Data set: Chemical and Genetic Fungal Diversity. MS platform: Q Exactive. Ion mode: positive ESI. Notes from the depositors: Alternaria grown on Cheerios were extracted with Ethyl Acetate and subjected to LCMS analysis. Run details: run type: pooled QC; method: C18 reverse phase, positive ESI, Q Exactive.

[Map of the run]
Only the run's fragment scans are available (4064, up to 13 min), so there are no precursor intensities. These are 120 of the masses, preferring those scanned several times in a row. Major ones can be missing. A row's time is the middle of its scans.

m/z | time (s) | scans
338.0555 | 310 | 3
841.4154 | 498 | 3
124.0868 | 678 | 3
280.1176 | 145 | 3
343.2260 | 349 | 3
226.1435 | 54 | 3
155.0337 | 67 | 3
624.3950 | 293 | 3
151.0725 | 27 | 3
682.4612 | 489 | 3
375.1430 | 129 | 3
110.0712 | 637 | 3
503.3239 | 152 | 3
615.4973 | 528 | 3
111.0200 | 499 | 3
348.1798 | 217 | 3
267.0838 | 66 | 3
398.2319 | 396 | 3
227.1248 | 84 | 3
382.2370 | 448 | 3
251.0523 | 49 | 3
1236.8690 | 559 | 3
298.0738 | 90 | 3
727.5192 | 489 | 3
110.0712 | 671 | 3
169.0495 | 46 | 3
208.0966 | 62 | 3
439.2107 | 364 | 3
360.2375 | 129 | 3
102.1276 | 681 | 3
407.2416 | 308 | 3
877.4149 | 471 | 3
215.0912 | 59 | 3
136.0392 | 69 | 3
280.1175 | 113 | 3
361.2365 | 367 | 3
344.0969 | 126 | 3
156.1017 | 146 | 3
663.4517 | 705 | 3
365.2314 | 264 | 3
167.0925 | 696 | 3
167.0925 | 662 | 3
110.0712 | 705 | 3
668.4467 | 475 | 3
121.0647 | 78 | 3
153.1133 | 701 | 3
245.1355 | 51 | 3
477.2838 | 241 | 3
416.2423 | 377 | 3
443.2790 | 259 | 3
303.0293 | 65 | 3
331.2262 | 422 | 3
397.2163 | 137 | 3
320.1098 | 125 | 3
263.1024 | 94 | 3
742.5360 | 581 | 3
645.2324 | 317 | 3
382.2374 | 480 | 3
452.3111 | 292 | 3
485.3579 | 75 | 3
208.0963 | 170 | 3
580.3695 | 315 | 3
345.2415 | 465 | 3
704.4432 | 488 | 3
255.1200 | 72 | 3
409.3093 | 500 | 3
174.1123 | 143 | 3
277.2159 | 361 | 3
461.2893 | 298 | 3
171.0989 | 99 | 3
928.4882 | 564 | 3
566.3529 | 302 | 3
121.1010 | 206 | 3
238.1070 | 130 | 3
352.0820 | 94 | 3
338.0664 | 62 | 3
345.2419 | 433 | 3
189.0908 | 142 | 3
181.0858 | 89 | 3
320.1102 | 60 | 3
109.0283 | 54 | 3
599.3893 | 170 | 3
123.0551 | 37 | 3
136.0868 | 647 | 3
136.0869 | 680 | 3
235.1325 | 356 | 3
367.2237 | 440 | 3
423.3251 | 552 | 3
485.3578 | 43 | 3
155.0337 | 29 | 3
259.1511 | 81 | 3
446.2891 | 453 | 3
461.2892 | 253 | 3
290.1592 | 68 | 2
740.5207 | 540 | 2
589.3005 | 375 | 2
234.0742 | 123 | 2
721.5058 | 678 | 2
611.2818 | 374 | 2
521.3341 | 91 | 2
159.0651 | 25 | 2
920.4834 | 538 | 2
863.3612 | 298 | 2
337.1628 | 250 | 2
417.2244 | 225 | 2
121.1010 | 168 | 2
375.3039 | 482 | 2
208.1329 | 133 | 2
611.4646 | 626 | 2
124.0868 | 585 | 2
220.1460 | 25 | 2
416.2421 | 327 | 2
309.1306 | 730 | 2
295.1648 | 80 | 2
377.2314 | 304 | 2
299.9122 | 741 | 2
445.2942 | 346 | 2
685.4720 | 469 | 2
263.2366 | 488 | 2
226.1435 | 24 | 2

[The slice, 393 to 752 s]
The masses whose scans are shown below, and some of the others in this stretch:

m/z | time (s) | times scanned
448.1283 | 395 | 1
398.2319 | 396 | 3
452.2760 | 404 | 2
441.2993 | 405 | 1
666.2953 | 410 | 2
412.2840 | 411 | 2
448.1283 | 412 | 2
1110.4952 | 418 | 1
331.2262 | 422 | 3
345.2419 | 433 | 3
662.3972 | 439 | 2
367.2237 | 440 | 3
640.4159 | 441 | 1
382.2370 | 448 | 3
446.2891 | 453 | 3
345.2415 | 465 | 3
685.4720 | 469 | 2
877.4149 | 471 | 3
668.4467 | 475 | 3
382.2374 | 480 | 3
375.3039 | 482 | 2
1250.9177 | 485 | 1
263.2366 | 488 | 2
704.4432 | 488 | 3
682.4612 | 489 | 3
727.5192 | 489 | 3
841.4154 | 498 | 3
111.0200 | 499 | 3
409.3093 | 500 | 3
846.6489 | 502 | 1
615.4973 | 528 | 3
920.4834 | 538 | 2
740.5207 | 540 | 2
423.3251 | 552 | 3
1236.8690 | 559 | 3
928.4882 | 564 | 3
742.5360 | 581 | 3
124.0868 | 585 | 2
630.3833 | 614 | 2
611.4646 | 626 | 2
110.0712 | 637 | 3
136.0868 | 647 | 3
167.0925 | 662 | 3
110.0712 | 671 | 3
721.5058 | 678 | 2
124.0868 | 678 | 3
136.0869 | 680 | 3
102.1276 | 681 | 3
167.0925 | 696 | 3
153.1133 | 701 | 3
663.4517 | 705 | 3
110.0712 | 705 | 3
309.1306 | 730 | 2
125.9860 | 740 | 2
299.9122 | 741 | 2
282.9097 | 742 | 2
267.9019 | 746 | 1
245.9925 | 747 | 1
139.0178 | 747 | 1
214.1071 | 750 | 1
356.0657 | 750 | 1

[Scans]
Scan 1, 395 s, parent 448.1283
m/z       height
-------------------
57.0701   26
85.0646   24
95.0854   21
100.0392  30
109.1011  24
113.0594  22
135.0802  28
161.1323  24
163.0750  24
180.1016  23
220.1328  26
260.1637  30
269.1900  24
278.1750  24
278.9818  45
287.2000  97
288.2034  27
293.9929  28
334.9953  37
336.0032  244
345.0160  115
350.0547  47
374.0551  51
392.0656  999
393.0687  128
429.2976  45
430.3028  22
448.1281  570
Reads as metal adduct ion.

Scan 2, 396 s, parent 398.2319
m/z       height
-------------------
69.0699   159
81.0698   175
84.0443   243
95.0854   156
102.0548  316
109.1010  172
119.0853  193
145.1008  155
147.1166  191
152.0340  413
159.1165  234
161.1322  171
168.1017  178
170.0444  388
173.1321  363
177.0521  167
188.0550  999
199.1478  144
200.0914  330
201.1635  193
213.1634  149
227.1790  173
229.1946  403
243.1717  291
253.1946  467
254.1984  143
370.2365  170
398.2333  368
Losses from the precursor: CO to 370.2365. Peaks explained: 253.1946 C19H25+, 229.1946 C17H25+, 152.0340 C7H6NO3+. Ion C24H32NO4+, likely [M+H]+ of C24H31NO4; structure open. Likely class: Pyrrolines.
Structure candidates for C24H31NO4 [M+H]+, most likely first: 0.15 Altercrasin E, CC=CC1C=C2C=CC3CC(C)CCC3C2(C)C(=O)C12C(=O)NC(C(C)O)C2=O; 0.10 CC=CC=CC1C=CC2CC(C)C=CC2C1(C)C(O)=C1C(=O)NC(C(C)O)C1=O (in silico); 0.75 something else

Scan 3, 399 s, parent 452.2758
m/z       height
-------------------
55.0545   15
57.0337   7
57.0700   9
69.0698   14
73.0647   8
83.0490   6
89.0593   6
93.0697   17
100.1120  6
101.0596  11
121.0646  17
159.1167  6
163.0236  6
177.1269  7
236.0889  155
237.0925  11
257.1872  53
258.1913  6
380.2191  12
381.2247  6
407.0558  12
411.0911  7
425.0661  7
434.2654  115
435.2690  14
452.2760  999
Losses from the precursor: H2O to 434.2654. [M+Na]+ of C26H39NO4; a weak lead is Antibiotic PF 1052, CCC(C)C1C(=O)C(=C(O)C2C3C(C)CC(C)CC3C=CC2C2(C)OC2C)C(=O)N1C or something close to it.

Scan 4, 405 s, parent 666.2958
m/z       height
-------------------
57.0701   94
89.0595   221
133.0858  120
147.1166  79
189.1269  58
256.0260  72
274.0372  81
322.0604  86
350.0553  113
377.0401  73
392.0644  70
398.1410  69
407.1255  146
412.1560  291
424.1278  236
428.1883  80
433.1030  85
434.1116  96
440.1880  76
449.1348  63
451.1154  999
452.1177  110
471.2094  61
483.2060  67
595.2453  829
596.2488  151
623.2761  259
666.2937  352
Low-mass fragments fit 147.1166 C11H15+, 133.0858 C6H13O3+, 89.0595 C4H9O2+, 57.0701 C4H9+. Commonly read as 89.0595 (polyethylene glycol unit), though other structures fit. Formula: undetermined. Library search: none.

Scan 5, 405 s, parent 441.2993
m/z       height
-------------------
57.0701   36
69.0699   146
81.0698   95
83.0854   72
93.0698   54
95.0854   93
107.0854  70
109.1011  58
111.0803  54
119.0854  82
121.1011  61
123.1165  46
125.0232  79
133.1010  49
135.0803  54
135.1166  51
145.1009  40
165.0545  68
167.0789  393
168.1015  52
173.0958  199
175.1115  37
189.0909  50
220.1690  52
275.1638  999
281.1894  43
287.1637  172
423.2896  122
Losses from the precursor: H2O to 423.2896. Low-mass fragments fit 125.0232 C6H5O3+, 119.0854 C9H11+, 95.0854 C7H11+, 81.0698 C6H9+, 69.0699 C5H9+. Formula: undetermined. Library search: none.

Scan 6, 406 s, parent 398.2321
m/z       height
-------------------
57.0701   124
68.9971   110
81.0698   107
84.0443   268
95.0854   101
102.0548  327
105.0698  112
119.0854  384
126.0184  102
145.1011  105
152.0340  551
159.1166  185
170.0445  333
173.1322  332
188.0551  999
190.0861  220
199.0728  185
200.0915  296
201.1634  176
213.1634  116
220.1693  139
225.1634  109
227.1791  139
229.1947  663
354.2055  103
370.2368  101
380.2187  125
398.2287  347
Losses from the precursor: CO to 370.2368. Ion C24H32NO4+, likely [M+H]+ of C24H31NO4; structure open. Likely class: Pyrrolines.
Structure candidates for C24H31NO4 [M+H]+, most likely first: 0.15 Altercrasin E, CC=CC1C=C2C=CC3CC(C)CCC3C2(C)C(=O)C12C(=O)NC(C(C)O)C2=O; 0.10 CC=CC=CC1C=CC2CC(C)C=CC2C1(C)C(O)=C1C(=O)NC(C(C)O)C1=O (in silico); 0.75 something else

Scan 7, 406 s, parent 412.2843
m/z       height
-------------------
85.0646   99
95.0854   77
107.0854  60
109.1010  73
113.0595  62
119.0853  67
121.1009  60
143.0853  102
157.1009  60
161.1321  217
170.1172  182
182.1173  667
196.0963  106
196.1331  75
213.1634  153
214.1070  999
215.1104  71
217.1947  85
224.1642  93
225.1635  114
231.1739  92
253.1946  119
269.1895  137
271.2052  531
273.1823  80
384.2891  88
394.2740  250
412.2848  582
Losses from the precursor: H2O to 394.2740. Ion C26H38NO3+, likely [M+H]+ of C26H37NO3; structure open. Likely class: Prenol lipids.

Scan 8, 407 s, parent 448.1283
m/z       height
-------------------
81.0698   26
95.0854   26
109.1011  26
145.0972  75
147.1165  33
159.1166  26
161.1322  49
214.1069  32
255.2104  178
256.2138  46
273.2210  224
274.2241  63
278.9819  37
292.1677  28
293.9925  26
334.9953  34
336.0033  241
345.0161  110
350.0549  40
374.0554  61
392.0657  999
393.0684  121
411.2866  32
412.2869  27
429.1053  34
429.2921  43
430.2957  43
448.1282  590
Losses from the precursor: C4H8 to 392.0657. Low-mass fragments fit 145.0972 C6H13N2O2+. Formula: undetermined. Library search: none.

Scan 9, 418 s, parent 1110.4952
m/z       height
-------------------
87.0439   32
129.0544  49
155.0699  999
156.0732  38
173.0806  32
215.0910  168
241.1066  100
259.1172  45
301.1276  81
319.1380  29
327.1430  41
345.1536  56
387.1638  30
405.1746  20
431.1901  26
Ion C50H80NO26+, likely [M+NH4]+ of C50H76O26; structure open. This ion alone may not settle the call.

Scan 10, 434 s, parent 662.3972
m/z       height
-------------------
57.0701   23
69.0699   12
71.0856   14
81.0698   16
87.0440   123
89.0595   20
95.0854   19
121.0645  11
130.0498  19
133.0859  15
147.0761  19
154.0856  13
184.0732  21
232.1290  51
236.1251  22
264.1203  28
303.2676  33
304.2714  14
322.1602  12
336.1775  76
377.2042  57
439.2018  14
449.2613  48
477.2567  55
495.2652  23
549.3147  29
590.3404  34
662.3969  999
Fragments: 336.1775 C16H27NNaO5+, 87.0440 C4H7O2+. [M+Na]+ of C33H57N3O9; a weak lead is Enniatin B, CC(C)C1OC(=O)C(C(C)C)N(C)C(=O)C(C(C)C)OC(=O)C(C(C)C)N(C)C(=O)C(C(C)C)OC(=O)C(C(C)C)N(C)C1=O or something close to it.
Structure candidates for C33H57N3O9 [M+Na]+, most likely first: 0.15 Enniatin B, CC(C)C1OC(=O)C(C(C)C)N(C)C(=O)C(C(C)C)OC(=O)C(C(C)C)N(C)C(=O)C(C(C)C)OC(=O)C(C(C)C)N(C)C1=O; 0.85 something else

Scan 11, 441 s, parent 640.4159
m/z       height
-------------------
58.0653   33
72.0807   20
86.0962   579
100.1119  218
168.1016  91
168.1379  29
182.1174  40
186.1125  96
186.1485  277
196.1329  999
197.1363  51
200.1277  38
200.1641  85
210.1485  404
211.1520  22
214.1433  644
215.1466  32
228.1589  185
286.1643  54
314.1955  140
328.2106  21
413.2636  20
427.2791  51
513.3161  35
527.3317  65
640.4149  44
Appears at about the same time as scan 10, and together they fit one molecule, C33H57N3O9, as [M+Na]+ there and [M+H]+ here. Fragments: 214.1433 C11H20NO3+, 196.1329 C11H18NO2+, 186.1485 C10H20NO2+, 86.0962 C5H12N+. [M+H]+ of C33H57N3O9. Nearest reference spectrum Enniatin B, CC(C)C1OC(=O)C(C(C)C)N(C)C(=O)C(C(C)C)OC(=O)C(C(C)C)N(C)C(=O)C(C(C)C)OC(=O)C(C(C)C)N(C)C1=O; the fit is partial, so an isomer is as likely.

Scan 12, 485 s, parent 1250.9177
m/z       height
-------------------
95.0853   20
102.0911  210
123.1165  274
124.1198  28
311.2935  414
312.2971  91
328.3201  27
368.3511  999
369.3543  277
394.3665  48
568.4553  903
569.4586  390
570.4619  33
Low-mass fragments fit 123.1165 C9H15+, 102.0911 C5H12NO+. Formula: undetermined. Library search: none.

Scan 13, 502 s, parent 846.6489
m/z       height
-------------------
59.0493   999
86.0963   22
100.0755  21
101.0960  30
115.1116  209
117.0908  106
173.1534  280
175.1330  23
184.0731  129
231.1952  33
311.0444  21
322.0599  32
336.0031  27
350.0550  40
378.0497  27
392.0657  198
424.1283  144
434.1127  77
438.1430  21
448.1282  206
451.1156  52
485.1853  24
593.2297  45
Low-mass fragments fit 173.1534 C10H21O2+, 117.0908 C6H13O2+, 115.1116 C7H15O+, 59.0493 C3H7O+. Formula: undetermined. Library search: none.

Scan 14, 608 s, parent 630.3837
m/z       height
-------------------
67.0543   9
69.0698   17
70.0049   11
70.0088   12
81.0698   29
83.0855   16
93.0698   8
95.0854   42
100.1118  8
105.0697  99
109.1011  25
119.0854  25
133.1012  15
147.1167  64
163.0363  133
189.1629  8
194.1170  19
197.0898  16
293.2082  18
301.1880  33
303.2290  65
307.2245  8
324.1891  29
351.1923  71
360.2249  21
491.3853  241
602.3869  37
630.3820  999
Ion C31H53N5NaO7+, likely [M+Na]+ of C31H53N5O7; structure open. This scan alone may not settle the call.
Structure candidates for C31H53N5O7 [M+Na]+, most likely first: 0.09 CCC(C)C1NC(=O)C2CCCN2C(=O)C(C(C)CC)OC(=O)CCNC(=O)C(C)N(C)C(=O)C(C(C)CC)N(C)C1=O; 0.07 CCC(C)C1N=C(O)C2CCCN2C(=O)C(CC(C)C)OC(=O)CCN=C(O)C(C)N(C)C(=O)C(C(C)CC)N(C)C1=O; 0.03 CCCC1OC(=O)CCNC(=O)C(C)N(C)C(=O)C(C(C)CC)N(C)C(=O)C(C(C)CC)NC(=O)C2C(C)CCN2C1=O (in silico); 0.81 something else

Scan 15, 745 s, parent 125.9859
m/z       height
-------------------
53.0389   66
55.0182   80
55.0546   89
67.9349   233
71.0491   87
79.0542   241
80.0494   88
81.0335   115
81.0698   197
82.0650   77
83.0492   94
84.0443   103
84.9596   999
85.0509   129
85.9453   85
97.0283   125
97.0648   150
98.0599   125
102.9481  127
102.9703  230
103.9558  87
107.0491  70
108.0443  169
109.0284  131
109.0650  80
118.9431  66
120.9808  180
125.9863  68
Formula: undetermined. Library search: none.

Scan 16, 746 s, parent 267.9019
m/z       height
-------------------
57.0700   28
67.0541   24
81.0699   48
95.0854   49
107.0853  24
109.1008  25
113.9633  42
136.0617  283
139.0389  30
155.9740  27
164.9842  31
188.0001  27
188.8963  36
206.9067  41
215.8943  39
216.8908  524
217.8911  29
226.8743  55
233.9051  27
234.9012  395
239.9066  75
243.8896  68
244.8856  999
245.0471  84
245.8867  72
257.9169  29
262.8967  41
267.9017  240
Reads as inorganic or metal-containing ion.

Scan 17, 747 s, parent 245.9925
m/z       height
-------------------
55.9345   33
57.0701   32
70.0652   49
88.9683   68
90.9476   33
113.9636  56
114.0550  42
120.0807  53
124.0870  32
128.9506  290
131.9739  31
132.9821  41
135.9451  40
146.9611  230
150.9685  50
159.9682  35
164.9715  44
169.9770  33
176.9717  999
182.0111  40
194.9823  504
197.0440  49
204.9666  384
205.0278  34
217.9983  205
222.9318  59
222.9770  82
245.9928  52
Reads as inorganic or metal-containing ion.

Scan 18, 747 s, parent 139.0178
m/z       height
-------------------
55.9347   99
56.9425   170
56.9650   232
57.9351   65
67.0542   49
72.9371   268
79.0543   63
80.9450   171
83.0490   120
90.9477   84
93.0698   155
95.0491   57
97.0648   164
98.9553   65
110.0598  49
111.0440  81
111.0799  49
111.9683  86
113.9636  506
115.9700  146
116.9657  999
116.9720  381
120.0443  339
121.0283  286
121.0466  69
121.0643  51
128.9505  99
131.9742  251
Reads as inorganic or metal-containing ion.

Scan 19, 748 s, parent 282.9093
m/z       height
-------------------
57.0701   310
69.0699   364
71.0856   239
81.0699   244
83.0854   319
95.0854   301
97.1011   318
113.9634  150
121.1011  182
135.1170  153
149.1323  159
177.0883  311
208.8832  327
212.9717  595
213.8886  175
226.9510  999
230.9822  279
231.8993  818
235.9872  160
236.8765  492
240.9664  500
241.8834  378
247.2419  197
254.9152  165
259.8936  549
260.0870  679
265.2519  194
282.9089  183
Reads as inorganic or metal-containing ion.

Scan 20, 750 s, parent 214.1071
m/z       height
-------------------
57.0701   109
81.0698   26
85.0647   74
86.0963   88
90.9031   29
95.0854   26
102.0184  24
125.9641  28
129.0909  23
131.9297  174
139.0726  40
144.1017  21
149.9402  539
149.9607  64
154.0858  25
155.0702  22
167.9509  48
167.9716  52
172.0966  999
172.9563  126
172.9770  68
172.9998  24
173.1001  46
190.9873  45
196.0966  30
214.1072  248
Losses from the precursor: C2H2O to 172.0966. Ion C10H16NO4+, likely [M+H]+ of C10H15NO4; structure open. This scan alone may not settle the call.

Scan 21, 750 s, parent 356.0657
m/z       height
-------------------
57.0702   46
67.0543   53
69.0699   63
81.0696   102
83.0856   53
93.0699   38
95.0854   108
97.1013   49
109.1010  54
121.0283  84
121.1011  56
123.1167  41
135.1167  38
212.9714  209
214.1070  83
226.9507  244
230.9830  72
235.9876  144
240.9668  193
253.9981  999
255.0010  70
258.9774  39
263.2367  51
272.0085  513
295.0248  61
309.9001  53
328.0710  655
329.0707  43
Losses from the precursor: CO to 328.0710. Low-mass fragments fit 121.1011 C9H13+, 109.1010 C8H13+, 95.0854 C7H11+, 81.0696 C6H9+, 69.0699 C5H9+. Formula: undetermined. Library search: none.

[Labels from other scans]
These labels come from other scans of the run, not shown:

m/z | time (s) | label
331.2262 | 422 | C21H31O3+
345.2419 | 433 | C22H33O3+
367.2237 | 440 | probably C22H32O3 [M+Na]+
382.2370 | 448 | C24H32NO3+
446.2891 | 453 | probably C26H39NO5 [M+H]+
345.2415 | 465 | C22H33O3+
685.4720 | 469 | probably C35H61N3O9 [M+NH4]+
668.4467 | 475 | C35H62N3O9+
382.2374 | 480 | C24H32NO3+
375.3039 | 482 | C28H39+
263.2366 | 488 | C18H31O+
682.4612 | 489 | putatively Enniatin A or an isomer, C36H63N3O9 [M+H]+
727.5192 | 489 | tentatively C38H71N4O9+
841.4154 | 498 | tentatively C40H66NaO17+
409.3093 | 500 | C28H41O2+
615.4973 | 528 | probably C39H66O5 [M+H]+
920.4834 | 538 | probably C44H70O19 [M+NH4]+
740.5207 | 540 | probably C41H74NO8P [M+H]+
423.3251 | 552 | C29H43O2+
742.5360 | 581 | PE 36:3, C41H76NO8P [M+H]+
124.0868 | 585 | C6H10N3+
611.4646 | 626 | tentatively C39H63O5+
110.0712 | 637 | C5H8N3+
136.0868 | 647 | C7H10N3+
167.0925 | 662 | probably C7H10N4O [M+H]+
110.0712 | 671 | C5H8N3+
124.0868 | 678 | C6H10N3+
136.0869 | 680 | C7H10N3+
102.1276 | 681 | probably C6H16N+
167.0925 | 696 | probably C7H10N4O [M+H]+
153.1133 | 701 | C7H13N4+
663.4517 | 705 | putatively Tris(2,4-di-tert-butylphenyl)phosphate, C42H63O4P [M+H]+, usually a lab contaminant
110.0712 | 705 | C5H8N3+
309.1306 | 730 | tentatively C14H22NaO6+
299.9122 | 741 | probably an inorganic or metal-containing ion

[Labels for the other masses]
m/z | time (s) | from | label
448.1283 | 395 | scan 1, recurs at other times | probably a metal adduct ion (perhaps background, or a peak's tail)
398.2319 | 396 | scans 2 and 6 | probably C24H31NO4 [M+H]+
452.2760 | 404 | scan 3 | tentatively Antibiotic PF 1052 or an isomer, C26H39NO4 [M+Na]+
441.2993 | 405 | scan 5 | unassigned
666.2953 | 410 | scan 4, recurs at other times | unassigned (perhaps background, or a peak's tail)
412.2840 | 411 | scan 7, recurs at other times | probably C26H37NO3 [M+H]+ (perhaps background, or a peak's tail)
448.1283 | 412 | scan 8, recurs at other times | unassigned (perhaps background, or a peak's tail)
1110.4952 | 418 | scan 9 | probably C50H76O26 [M+NH4]+
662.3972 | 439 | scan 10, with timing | probably [M+Na]+ of the molecule that gives 640.4159 (tentatively Enniatin B or an isomer)
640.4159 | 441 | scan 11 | tentatively Enniatin B or an isomer, C33H57N3O9 [M+H]+
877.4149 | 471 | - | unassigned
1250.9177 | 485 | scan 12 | unassigned
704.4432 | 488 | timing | probably [M+Na]+ of the molecule that gives 682.4612 (putatively Enniatin A or an isomer)
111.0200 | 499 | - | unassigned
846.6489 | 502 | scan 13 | unassigned
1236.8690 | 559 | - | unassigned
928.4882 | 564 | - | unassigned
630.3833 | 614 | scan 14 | probably C31H53N5O7 [M+Na]+
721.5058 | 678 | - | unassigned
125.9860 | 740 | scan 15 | unassigned
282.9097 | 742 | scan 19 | probably an inorganic or metal-containing ion
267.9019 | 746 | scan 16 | probably an inorganic or metal-containing ion
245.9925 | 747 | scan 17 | probably an inorganic or metal-containing ion
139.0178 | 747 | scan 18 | probably an inorganic or metal-containing ion
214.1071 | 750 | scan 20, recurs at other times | probably C10H15NO4 [M+H]+ (perhaps background, or a peak's tail)
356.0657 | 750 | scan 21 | unassigned

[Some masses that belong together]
- At 441 s, 2 masses probably come from one molecule, tentatively Enniatin B or an isomer (C33H57N3O9): 640.4159 [M+H]+ and 662.3972 [M+Na]+.
- At 489 s, 2 masses probably come from one molecule, putatively Enniatin A or an isomer (C36H63N3O9): 682.4612 [M+H]+ and 704.4432 [M+Na]+.